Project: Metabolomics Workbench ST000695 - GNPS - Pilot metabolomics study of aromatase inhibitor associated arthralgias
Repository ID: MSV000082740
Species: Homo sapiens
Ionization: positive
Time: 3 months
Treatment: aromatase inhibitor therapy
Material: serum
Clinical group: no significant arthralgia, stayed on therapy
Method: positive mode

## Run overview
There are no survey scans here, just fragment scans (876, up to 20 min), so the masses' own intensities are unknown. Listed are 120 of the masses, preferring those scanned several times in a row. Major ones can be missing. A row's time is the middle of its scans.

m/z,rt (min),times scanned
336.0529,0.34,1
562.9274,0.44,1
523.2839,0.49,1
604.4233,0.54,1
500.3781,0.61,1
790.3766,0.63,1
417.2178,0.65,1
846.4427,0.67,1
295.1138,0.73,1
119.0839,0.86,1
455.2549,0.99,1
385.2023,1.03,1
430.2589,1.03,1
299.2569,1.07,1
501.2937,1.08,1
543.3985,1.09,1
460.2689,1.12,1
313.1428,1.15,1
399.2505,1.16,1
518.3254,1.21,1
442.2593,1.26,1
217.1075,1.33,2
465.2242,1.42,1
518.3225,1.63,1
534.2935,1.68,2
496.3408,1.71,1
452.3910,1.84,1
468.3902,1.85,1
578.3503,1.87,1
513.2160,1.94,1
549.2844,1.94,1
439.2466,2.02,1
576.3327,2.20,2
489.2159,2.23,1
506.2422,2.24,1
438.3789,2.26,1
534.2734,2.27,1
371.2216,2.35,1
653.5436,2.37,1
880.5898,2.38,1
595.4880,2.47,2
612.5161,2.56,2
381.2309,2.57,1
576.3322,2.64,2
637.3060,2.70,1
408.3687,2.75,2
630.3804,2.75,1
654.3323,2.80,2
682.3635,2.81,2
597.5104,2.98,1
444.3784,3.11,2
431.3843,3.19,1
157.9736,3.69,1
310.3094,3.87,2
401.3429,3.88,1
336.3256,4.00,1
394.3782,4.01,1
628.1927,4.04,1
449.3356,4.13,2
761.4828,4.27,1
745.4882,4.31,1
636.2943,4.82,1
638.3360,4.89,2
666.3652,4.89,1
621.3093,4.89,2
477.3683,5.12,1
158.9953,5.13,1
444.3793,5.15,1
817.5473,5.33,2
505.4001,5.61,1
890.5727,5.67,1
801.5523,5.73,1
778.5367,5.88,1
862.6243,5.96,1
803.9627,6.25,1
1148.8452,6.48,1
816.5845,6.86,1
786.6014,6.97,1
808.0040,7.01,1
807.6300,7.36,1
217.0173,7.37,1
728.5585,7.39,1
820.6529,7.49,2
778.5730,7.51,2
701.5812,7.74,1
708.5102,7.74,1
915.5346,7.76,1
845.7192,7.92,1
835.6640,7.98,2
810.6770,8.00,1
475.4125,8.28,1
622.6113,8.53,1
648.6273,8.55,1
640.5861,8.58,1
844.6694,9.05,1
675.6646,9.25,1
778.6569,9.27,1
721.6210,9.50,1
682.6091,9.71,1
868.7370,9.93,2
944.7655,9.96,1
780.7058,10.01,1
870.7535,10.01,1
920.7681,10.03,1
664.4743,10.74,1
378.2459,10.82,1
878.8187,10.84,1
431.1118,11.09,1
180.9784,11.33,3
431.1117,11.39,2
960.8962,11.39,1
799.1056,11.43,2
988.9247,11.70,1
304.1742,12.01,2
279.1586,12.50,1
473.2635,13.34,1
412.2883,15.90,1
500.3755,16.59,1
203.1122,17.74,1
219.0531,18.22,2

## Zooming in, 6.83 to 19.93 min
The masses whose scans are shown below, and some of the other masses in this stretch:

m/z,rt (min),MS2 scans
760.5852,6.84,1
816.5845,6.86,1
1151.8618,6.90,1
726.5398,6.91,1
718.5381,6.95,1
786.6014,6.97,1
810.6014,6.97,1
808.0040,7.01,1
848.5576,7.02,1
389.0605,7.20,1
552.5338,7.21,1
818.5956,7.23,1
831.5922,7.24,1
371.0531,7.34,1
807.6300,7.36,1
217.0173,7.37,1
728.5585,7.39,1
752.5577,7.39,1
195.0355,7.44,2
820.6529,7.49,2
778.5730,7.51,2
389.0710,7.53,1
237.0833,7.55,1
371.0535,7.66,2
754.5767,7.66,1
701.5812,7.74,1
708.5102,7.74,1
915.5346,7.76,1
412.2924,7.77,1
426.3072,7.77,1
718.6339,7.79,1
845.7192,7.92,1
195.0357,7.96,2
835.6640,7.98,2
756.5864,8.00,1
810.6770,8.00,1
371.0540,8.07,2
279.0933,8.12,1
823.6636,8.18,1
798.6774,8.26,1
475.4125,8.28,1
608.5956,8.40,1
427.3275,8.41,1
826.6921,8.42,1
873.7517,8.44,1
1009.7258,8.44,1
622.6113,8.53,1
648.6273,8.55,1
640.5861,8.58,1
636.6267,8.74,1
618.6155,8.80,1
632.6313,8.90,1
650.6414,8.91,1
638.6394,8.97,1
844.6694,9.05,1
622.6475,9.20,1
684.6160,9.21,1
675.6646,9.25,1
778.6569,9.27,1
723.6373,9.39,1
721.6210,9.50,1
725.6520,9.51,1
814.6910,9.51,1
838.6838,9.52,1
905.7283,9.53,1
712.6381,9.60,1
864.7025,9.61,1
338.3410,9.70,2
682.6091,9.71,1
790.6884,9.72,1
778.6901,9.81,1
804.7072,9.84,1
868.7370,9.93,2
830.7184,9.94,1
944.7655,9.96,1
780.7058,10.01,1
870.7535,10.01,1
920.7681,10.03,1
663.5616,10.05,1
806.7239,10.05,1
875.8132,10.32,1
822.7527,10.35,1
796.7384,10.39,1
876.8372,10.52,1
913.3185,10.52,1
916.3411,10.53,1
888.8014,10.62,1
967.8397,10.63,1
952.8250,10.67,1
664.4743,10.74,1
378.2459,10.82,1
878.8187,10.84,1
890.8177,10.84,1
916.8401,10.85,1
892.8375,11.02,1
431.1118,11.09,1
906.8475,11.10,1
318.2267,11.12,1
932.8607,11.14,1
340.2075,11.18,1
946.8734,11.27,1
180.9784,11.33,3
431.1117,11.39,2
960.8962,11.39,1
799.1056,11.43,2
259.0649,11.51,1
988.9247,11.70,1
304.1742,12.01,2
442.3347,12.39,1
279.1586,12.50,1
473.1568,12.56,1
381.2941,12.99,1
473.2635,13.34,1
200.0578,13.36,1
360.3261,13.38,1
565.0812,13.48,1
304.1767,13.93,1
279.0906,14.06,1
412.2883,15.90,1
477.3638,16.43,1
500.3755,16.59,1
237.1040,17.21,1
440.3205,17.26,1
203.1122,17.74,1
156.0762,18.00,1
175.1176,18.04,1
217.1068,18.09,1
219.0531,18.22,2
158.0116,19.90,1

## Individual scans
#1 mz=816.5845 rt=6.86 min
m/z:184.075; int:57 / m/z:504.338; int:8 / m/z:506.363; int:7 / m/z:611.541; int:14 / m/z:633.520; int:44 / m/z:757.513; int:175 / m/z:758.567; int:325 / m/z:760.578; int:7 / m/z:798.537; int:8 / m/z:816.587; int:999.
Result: Ion C46H84NNaO7P+, likely [M+Na]+ of C46H84NO7P; structure open.
Peak assignments: 816.587 C46H84NNaO7P+ precursor | 758.567 C46H79O6P+• | 757.513 C43H75NaO7P+ (C3H9N lost)

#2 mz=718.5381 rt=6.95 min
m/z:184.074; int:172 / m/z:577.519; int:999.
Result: The ion is C39H77NO8P+.
Peak assignments: 577.519 C37H69O4+ | 184.074 C5H15NO4P+

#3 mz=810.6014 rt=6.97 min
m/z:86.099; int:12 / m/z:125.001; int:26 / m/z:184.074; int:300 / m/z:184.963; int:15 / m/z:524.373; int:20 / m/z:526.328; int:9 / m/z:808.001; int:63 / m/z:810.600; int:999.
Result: Fragments are those of a phosphatidylcholine. Mass fits PC 38:4, C46H84NO8P, as [M+H]+.
Peak assignments: 810.600 C46H85NO8P+ precursor | 524.373 C26H55NO7P+ | 184.074 C5H15NO4P+ | 125.001 C2H6O4P+

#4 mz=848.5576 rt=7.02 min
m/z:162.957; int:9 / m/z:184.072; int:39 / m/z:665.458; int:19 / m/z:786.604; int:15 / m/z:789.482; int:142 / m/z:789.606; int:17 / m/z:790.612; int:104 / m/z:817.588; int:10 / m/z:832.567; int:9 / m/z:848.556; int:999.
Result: Appears at about the same time as scan 3, and together they fit one molecule, C46H84NO8P, as [M+H]+ there and [M+K]+ here. So this ion is probably C46H84KNO8P+.

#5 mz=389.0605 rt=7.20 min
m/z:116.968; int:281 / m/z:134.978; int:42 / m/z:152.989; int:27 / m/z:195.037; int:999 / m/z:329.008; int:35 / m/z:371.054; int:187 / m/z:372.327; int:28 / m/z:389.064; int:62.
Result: Candidate ion formulas, none certain: C20H16Cl2FN2O+ 0.09.

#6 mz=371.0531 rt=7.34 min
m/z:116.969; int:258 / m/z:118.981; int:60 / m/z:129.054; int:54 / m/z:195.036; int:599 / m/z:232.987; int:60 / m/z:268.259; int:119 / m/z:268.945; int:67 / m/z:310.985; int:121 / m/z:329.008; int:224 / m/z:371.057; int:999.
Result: Neutral losses: C3H6 to 329.008.

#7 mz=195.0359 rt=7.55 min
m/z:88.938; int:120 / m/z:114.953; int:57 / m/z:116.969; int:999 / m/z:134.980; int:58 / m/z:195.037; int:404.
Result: Reads as inorganic or metal-containing ion.

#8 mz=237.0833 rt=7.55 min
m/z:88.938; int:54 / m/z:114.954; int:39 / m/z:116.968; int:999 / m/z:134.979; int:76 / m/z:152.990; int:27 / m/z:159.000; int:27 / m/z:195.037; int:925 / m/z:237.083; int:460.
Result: Reads as inorganic or metal-containing ion.

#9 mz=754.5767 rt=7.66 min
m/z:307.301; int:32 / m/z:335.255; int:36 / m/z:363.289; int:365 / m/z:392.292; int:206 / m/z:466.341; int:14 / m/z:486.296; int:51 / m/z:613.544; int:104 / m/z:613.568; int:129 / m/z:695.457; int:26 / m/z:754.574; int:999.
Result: The ion is C43H81NO7P+.
Peak assignments: 754.574 C43H81NO7P+ precursor | 613.568 C38H78O3P+ | 486.296 C25H45NO6P+ | 392.292 C20H43NO4P+ | 363.289 C23H39O3+ | 307.301 C21H39O+

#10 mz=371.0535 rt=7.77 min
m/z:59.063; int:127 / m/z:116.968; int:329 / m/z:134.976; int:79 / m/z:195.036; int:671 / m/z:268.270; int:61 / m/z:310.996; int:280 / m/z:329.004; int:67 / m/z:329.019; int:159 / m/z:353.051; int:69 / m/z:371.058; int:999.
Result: Reads as metal adduct ion.

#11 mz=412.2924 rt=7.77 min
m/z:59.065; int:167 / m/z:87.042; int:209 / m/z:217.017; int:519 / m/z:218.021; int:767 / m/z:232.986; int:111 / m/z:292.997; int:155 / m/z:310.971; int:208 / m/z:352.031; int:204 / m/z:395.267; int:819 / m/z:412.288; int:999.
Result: Neutral losses: NH3 to 395.267. Candidate ion formulas, none certain: C23H39N3NaO2+ 0.11.

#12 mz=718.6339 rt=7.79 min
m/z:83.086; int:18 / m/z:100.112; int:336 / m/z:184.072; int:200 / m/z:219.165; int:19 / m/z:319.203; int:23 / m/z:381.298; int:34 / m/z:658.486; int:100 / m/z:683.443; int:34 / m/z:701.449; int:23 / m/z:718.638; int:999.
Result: Small ions: 100.112 C6H14N+, 83.086 C6H11+.

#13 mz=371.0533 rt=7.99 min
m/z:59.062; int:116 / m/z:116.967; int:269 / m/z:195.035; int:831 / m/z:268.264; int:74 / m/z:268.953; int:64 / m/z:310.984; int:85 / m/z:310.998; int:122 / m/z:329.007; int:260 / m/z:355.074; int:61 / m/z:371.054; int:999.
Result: Reads as metal adduct ion. A better scan would help confirm this.

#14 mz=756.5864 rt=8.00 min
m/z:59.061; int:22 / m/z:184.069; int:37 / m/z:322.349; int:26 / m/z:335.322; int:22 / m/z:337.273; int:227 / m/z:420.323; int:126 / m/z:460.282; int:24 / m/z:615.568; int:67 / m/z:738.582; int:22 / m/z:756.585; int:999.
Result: The ion is C43H83NO7P+.
Peak assignments: 756.585 C43H83NO7P+ precursor | 738.582 C43H81NO6P+ (H2O lost) | 460.282 C23H43NO6P+ | 420.323 C22H47NO4P+ | 337.273 C21H37O3+ | 322.349 C22H44N+

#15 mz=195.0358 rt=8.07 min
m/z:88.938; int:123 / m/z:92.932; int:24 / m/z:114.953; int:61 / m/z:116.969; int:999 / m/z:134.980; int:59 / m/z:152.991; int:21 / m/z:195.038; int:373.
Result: Reads as inorganic or metal-containing ion.

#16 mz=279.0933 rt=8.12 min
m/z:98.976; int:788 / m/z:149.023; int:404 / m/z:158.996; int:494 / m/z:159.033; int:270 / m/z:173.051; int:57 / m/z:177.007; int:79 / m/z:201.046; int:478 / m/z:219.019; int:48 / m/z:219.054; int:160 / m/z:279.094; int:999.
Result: The ion is C18H16OP+. Some main peaks are unassigned, so the spectrum may be mixed.

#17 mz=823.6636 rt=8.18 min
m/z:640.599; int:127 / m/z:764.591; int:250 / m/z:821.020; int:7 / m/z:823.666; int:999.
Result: Lipid SM 41:1;O2 (C46H93N2O6P, [M+Na]+); chains and positions are not fixed.
Peak assignments: 823.666 C46H93N2NaO6P+ precursor | 764.591 C43H84NNaO6P+ (C3H9N lost)

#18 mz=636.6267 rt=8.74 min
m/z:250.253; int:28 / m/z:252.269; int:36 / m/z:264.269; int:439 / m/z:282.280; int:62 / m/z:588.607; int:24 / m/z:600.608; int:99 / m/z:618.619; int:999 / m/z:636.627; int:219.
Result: [M+H]+ of Cer 18:1;O2/23:0, C41H81NO3 (rule-based lipid annotation).
Peak assignments: 636.627 C41H82NO3+ precursor | 618.619 C41H80NO2+ (H2O lost) | 600.608 C41H78NO+ (2 H2O lost) | 282.280 C18H36NO+ | 264.269 C18H34N+

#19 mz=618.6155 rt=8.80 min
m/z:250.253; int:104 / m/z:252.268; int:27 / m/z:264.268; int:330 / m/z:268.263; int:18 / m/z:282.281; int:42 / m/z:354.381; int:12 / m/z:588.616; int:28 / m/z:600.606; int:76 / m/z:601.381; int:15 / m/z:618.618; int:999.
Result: Elutes with scan 18, and together they fit one molecule, C41H81NO3, as [M+H]+ there and [M+H-H2O]+ here. The ion is then C41H80NO2+.
Peak assignments: 618.618 C41H80NO2+ precursor | 600.606 C41H78NO+ (H2O lost) | 282.281 C18H36NO+ | 268.263 C17H34NO+ | 264.268 C18H34N+ | 252.268 C17H34N+ | 250.253 C17H32N+

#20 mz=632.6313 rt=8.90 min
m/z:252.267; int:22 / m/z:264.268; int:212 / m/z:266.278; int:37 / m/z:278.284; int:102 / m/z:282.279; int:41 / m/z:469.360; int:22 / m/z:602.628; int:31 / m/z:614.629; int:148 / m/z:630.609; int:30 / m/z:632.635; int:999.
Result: The ion is C42H82NO2+.
Peak assignments: 632.635 C42H82NO2+ precursor | 614.629 C42H80NO+ (H2O lost) | 602.628 C41H80NO+ (CH2O lost) | 282.279 C18H36NO+ | 278.284 C19H36N+ | 264.268 C18H34N+ | 252.267 C17H34N+

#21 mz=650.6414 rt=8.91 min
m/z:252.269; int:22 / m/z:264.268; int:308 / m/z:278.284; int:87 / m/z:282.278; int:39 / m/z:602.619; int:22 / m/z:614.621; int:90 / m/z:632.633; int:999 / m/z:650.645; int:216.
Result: Cer 18:1;O2/24:0, C42H83NO3, [M+H]+; ceramide by its class-specific fragments.
Peak assignments: 650.645 C42H84NO3+ precursor | 632.633 C42H82NO2+ (H2O lost) | 614.621 C42H80NO+ (2 H2O lost) | 278.284 C19H36N+ | 264.268 C18H34N+

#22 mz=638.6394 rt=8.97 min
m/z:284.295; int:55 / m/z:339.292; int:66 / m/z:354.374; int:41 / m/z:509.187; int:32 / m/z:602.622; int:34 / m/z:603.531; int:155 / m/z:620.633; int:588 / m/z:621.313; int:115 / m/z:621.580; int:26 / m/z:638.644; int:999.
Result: Ion C41H84NO3+, likely [M+H]+ of C41H83NO3; structure open.
Peak assignments: 638.644 C41H84NO3+ precursor | 620.633 C41H82NO2+ (H2O lost) | 602.622 C41H80NO+ (2 H2O lost) | 354.374 C23H48NO+ | 284.295 C18H38NO+

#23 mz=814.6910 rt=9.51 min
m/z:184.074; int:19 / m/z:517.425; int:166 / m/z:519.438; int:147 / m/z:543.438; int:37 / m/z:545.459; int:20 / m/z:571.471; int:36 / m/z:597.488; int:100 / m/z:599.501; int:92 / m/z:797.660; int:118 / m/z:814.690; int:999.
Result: The ion is C51H92NO6+.
Peak assignments: 814.690 C51H92NO6+ precursor | 599.501 C39H67O4+ | 597.488 C39H65O4+ | 571.471 C37H63O4+ | 545.459 C35H61O4+ | 543.438 C35H59O4+ | 517.425 C33H57O4+

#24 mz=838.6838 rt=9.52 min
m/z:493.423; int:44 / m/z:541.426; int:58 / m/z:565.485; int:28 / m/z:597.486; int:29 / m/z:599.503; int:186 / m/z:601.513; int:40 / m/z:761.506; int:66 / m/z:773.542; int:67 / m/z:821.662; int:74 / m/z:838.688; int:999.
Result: Tentative composition C53H92NO6+.
Peak assignments: 838.688 C53H92NO6+ precursor | 821.662 C53H89O6+ (NH3 lost) | 599.503 C39H67O4+ | 597.486 C39H65O4+ | 565.485 C35H65O5+ | 541.426 C35H57O4+ | 493.423 C31H57O4+

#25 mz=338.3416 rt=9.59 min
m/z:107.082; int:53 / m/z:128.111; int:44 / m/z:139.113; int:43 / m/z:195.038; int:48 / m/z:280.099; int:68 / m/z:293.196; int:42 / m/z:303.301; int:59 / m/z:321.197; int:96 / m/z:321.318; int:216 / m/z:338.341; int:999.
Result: Tentative composition C22H44NO+.

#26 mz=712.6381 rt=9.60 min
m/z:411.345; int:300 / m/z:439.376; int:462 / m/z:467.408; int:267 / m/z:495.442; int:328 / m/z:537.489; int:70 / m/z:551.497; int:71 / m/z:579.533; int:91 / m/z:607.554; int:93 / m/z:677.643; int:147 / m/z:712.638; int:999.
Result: Formula only (level 4): ion C43H86NO6+; adduct uncertain.
Peak assignments: 712.638 C43H86NO6+ precursor | 579.533 C37H71O4+ | 537.489 C34H65O4+ | 495.442 C31H59O4+ | 467.408 C29H55O4+ | 439.376 C27H51O4+ | 411.345 C25H47O4+

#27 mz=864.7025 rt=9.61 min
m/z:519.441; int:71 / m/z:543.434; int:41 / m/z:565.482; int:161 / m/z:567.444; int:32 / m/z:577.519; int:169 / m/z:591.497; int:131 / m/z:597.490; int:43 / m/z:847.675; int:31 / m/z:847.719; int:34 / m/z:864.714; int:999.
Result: Tentative composition C55H94NO6+.
Peak assignments: 864.714 C55H94NO6+ precursor | 597.490 C39H65O4+ | 591.497 C37H67O5+ | 577.519 C37H69O4+ | 567.444 C37H59O4+ | 565.482 C35H65O5+ | 519.441 C33H59O4+

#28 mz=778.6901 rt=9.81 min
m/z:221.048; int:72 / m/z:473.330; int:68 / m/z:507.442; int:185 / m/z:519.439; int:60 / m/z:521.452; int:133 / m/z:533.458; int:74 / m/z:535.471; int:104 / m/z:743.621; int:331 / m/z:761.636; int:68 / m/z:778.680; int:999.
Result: Level 4: C48H92NO6+.
Peak assignments: 535.471 C34H63O4+ | 533.458 C34H61O4+ | 519.439 C33H59O4+ | 507.442 C32H59O4+

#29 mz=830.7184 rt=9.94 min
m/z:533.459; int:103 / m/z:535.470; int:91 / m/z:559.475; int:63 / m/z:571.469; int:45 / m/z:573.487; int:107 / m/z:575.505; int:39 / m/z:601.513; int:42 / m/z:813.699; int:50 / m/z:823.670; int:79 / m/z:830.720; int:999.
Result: The ion is C52H96NO6+. Likely class: Glycerolipids.
Peak assignments: 830.720 C52H96NO6+ precursor | 813.699 C52H93O6+ (NH3 lost) | 575.505 C37H67O4+ | 573.487 C37H65O4+ | 571.469 C37H63O4+ | 559.475 C36H63O4+ | 535.470 C34H63O4+ | 533.459 C34H61O4+

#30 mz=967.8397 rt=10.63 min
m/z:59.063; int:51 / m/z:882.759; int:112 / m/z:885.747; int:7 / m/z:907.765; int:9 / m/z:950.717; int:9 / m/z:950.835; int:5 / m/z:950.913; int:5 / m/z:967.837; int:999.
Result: The ion is C61H111N2O6+. Another ion of the same compound would help confirm this.
Peak assignments: 967.837 C61H111N2O6+ precursor | 882.759 C56H100NO6+ (C5H11N lost)

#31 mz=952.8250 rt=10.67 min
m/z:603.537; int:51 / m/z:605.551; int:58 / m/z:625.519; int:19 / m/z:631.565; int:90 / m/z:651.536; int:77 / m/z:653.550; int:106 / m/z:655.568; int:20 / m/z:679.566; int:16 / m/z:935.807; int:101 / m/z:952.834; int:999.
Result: Ion C61H110NO6+, likely [M+NH4]+ of C61H106O6; structure open.
Peak assignments: 952.834 C61H110NO6+ precursor | 935.807 C61H107O6+ (NH3 lost) | 679.566 C45H75O4+ | 655.568 C43H75O4+ | 653.550 C43H73O4+ | 651.536 C43H71O4+ | 631.565 C41H75O4+ | 625.519 C41H69O4+ | 605.551 C39H73O4+ | 603.537 C39H71O4+

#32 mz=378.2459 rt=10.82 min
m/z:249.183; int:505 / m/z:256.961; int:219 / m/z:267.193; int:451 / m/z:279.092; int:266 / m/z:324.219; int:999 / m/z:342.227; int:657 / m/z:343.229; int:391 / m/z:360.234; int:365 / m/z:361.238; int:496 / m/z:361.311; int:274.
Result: Neutral losses: 2 H2O to 342.227.

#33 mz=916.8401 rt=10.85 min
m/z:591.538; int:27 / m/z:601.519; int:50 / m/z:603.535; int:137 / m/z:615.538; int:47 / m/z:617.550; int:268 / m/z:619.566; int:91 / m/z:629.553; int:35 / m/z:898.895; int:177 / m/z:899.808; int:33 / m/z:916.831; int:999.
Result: Tentative composition C58H110NO6+.
Peak assignments: 916.831 C58H110NO6+ precursor | 899.808 C58H107O6+ (NH3 lost) | 629.553 C41H73O4+ | 619.566 C40H75O4+ | 617.550 C40H73O4+ | 615.538 C40H71O4+ | 603.535 C39H71O4+ | 601.519 C39H69O4+ | 591.538 C38H71O4+

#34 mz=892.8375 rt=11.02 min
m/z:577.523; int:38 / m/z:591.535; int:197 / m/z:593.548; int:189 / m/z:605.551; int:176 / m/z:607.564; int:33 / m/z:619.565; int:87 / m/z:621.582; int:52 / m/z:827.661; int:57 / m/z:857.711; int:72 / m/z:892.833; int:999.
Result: Ion C56H110NO6+, likely [M+NH4]+ of C56H106O6; structure open.
Peak assignments: 892.833 C56H110NO6+ precursor | 621.582 C40H77O4+ | 619.565 C40H75O4+ | 607.564 C39H75O4+ | 605.551 C39H73O4+ | 593.548 C38H73O4+ | 591.535 C38H71O4+ | 577.523 C37H69O4+

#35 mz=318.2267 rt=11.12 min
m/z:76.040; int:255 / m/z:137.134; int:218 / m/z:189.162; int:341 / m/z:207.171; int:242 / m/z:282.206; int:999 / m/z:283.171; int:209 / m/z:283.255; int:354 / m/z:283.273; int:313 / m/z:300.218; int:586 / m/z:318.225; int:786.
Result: Neutral losses: H2O to 300.218, 2 H2O to 282.206. Small ions: 76.040 C2H6NO2+.

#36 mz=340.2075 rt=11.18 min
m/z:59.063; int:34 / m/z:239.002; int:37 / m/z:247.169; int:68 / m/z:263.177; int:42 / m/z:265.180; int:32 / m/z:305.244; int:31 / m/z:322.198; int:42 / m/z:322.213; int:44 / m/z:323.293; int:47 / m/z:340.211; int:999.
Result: Tentative composition C16H31NNaO5+. Another ion of the same compound would help confirm this.

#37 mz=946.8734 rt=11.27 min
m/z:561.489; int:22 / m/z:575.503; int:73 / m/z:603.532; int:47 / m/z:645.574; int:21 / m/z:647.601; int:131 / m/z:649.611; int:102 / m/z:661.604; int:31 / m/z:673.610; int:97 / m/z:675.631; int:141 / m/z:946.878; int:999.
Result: The ion is C60H116NO6+.
Peak assignments: 946.878 C60H116NO6+ precursor | 675.631 C44H83O4+ | 673.610 C44H81O4+ | 661.604 C42H79NO4+• | 649.611 C42H81O4+ | 647.601 C42H79O4+ | 645.574 C41H75NO4+• | 603.532 C39H71O4+ | 575.503 C37H67O4+ | 561.489 C36H65O4+

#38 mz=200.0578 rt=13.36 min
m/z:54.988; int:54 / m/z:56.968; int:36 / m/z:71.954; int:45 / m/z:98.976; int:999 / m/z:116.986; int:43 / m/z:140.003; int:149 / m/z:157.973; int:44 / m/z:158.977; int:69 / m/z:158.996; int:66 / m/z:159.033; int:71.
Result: Likely calcium adduct ion: CaC7H14NO3+.

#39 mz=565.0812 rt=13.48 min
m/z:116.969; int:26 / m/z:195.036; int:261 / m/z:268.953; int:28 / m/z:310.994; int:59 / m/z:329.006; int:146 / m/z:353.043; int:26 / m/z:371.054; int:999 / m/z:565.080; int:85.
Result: Candidate ion formulas, none certain: C16H27N2O16P2+ 0.15.

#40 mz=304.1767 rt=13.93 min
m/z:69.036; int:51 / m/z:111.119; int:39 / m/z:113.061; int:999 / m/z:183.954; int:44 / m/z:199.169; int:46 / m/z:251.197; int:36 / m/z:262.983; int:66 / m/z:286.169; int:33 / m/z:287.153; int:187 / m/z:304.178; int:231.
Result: Neutral losses: NH3 to 287.153. Small ions: 113.061 C6H9O2+. Candidate ion formulas, none certain: C14H27ClN3O2+ 0.16.

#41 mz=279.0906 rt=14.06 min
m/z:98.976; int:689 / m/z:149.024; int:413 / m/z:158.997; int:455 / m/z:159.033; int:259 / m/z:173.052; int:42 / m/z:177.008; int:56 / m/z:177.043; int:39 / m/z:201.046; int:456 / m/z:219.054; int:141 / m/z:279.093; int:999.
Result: Reads as metal adduct ion.

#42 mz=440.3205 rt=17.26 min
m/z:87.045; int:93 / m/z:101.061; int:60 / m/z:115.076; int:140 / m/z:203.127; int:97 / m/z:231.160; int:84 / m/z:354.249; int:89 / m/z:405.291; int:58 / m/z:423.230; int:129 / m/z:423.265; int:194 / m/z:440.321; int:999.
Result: Small ions: 115.076 C6H11O2+, 101.061 C5H9O2+, 87.045 C4H7O2+.

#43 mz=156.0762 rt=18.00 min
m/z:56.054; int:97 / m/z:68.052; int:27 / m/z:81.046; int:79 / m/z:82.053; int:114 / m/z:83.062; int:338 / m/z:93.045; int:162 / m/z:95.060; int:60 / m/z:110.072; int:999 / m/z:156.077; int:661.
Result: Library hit: histidine; C6H9N3O2; [M+H]+; [nH]1cnc(CC(N)C(=O)O)c1.
Peak assignments: 156.077 C6H10N3O2+ precursor | 110.072 C5H8N3+ histidine immonium | 95.060 C5H7N2+ (CH3NO2 lost) | 93.045 C5H5N2+ (CH5NO2 lost) | 83.062 C4H7N2+ from *Cc1c[nH]cn1 | 81.046 C4H5N2+ from *Cc1c[nH]cn1

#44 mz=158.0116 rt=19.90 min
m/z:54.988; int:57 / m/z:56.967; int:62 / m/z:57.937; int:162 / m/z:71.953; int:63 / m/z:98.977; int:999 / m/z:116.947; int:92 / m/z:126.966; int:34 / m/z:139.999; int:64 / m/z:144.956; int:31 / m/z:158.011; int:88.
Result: Reads as inorganic or metal-containing ion.

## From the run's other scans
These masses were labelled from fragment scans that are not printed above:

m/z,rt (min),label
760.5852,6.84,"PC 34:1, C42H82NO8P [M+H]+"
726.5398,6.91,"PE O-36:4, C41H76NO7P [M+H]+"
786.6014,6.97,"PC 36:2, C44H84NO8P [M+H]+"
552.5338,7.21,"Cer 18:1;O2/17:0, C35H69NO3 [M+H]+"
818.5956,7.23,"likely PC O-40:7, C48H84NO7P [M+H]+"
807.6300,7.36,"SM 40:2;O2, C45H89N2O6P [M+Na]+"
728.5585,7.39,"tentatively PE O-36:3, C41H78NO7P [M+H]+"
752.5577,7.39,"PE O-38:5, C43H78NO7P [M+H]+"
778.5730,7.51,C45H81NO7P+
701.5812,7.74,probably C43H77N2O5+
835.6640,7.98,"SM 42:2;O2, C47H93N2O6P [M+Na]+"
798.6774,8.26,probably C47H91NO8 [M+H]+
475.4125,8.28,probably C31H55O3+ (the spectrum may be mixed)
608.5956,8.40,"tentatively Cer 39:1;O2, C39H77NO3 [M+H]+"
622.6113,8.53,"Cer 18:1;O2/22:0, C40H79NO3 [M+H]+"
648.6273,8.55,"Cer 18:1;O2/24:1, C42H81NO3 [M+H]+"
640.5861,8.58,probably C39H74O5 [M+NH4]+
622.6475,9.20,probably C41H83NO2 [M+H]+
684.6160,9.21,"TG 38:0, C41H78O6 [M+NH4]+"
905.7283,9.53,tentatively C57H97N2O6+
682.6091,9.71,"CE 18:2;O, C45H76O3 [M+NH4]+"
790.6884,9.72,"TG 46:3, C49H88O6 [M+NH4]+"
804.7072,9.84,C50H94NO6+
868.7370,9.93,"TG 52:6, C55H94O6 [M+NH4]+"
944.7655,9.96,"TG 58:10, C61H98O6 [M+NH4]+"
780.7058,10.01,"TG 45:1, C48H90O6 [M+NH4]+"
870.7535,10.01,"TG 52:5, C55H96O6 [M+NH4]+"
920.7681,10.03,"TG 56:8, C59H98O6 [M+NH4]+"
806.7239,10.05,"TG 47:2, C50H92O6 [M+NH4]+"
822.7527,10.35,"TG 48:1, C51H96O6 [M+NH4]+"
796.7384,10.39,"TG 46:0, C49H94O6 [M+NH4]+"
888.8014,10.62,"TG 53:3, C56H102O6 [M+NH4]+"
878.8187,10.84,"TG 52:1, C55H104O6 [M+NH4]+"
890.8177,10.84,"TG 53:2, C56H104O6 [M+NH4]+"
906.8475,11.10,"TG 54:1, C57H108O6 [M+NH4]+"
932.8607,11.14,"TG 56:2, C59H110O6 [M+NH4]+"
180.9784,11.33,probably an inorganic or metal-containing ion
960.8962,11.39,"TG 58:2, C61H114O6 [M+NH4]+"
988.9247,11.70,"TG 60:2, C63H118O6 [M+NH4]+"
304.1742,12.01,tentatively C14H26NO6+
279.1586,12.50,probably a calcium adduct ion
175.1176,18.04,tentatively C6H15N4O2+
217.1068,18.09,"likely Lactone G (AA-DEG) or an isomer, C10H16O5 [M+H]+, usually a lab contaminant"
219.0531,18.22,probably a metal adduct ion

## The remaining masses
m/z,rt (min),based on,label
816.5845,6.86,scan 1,probably C46H84NO7P [M+Na]+
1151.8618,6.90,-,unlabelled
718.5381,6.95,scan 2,C39H77NO8P+
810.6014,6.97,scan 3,"PC 38:4, C46H84NO8P [M+H]+"
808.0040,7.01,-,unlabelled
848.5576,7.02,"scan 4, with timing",probably [M+K]+ of the molecule that gives 810.6014 (PC 38:4)
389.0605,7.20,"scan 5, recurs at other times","unlabelled (perhaps background, or a peak's tail)"
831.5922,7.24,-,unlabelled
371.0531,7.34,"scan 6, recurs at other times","unlabelled (perhaps background, or a peak's tail)"
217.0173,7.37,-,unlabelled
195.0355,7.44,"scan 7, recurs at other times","probably an inorganic or metal-containing ion (perhaps background, or a peak's tail)"
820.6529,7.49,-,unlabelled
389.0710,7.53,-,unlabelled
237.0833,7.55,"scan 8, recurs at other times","probably an inorganic or metal-containing ion (perhaps background, or a peak's tail)"
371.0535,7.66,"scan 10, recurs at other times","probably a metal adduct ion (perhaps background, or a peak's tail)"
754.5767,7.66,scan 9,C43H81NO7P+
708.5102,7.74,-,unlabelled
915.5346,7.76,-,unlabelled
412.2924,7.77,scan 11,unlabelled
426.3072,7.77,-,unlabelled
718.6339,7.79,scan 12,unlabelled
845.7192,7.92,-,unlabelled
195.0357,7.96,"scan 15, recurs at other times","probably an inorganic or metal-containing ion (perhaps background, or a peak's tail)"
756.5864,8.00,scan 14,C43H83NO7P+
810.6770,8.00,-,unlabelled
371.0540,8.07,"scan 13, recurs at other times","probably a metal adduct ion (perhaps background, or a peak's tail)"
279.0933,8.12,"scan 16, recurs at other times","probably C18H16OP+ (the spectrum may be mixed) (perhaps background, or a peak's tail)"
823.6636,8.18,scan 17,"SM 41:1;O2, C46H93N2O6P [M+Na]+"
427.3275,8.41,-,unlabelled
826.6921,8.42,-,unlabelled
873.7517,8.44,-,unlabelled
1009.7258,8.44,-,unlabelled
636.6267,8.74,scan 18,"Cer 18:1;O2/23:0, C41H81NO3 [M+H]+"
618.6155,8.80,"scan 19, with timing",probably [M+H-H2O]+ of the molecule that gives 636.6267 (Cer 18:1;O2/23:0)
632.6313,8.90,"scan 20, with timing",probably [M+H-H2O]+ of the molecule that gives 650.6414 (Cer 18:1;O2/24:0)
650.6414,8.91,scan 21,"Cer 18:1;O2/24:0, C42H83NO3 [M+H]+"
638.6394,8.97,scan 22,probably C41H83NO3 [M+H]+
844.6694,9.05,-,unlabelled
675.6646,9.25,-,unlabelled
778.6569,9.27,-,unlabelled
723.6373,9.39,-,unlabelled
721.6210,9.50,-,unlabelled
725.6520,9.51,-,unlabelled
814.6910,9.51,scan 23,C51H92NO6+
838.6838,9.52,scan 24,tentatively C53H92NO6+
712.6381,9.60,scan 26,C43H86NO6+
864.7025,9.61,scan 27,tentatively C55H94NO6+
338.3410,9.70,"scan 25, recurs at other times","tentatively C22H44NO+ (perhaps background, or a peak's tail)"
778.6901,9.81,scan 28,C48H92NO6+
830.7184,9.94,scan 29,C52H96NO6+
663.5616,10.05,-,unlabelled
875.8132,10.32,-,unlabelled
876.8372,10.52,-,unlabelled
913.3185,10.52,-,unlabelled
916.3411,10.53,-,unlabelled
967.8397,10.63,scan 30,probably C61H111N2O6+
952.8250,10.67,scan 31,probably C61H106O6 [M+NH4]+
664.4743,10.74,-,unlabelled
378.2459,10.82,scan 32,unlabelled
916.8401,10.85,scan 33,tentatively C58H110NO6+
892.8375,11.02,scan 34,probably C56H106O6 [M+NH4]+
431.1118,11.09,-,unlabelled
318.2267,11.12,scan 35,unlabelled
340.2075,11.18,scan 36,tentatively C16H31NNaO5+
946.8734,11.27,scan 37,C60H116NO6+
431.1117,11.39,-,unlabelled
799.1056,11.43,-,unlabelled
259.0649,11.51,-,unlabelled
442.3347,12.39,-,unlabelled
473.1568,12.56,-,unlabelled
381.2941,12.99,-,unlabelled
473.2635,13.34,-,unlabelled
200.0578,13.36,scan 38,probably a calcium adduct ion
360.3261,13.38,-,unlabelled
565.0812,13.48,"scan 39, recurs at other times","unlabelled (perhaps background, or a peak's tail)"
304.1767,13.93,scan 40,unlabelled
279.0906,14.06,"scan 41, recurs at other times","probably a metal adduct ion (perhaps background, or a peak's tail)"
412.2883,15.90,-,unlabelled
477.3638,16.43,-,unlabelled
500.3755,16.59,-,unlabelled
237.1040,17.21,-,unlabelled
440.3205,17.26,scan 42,unlabelled
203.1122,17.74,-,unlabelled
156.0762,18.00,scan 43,"putatively histidine, C6H9N3O2 [M+H]+"
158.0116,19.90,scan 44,probably an inorganic or metal-containing ion

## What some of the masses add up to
- At 6.97 min, 2 masses probably come from one molecule, PC 38:4 (C46H84NO8P): 810.6014 [M+H]+ and 848.5576 [M+K]+.
- At 8.74 min, 2 masses probably come from one molecule, Cer 18:1;O2/23:0 (C41H81NO3): 636.6267 [M+H]+ and 618.6155 [M+H-H2O]+.
- At 8.91 min, 2 masses probably come from one molecule, Cer 18:1;O2/24:0 (C42H83NO3): 650.6414 [M+H]+ and 632.6313 [M+H-H2O]+.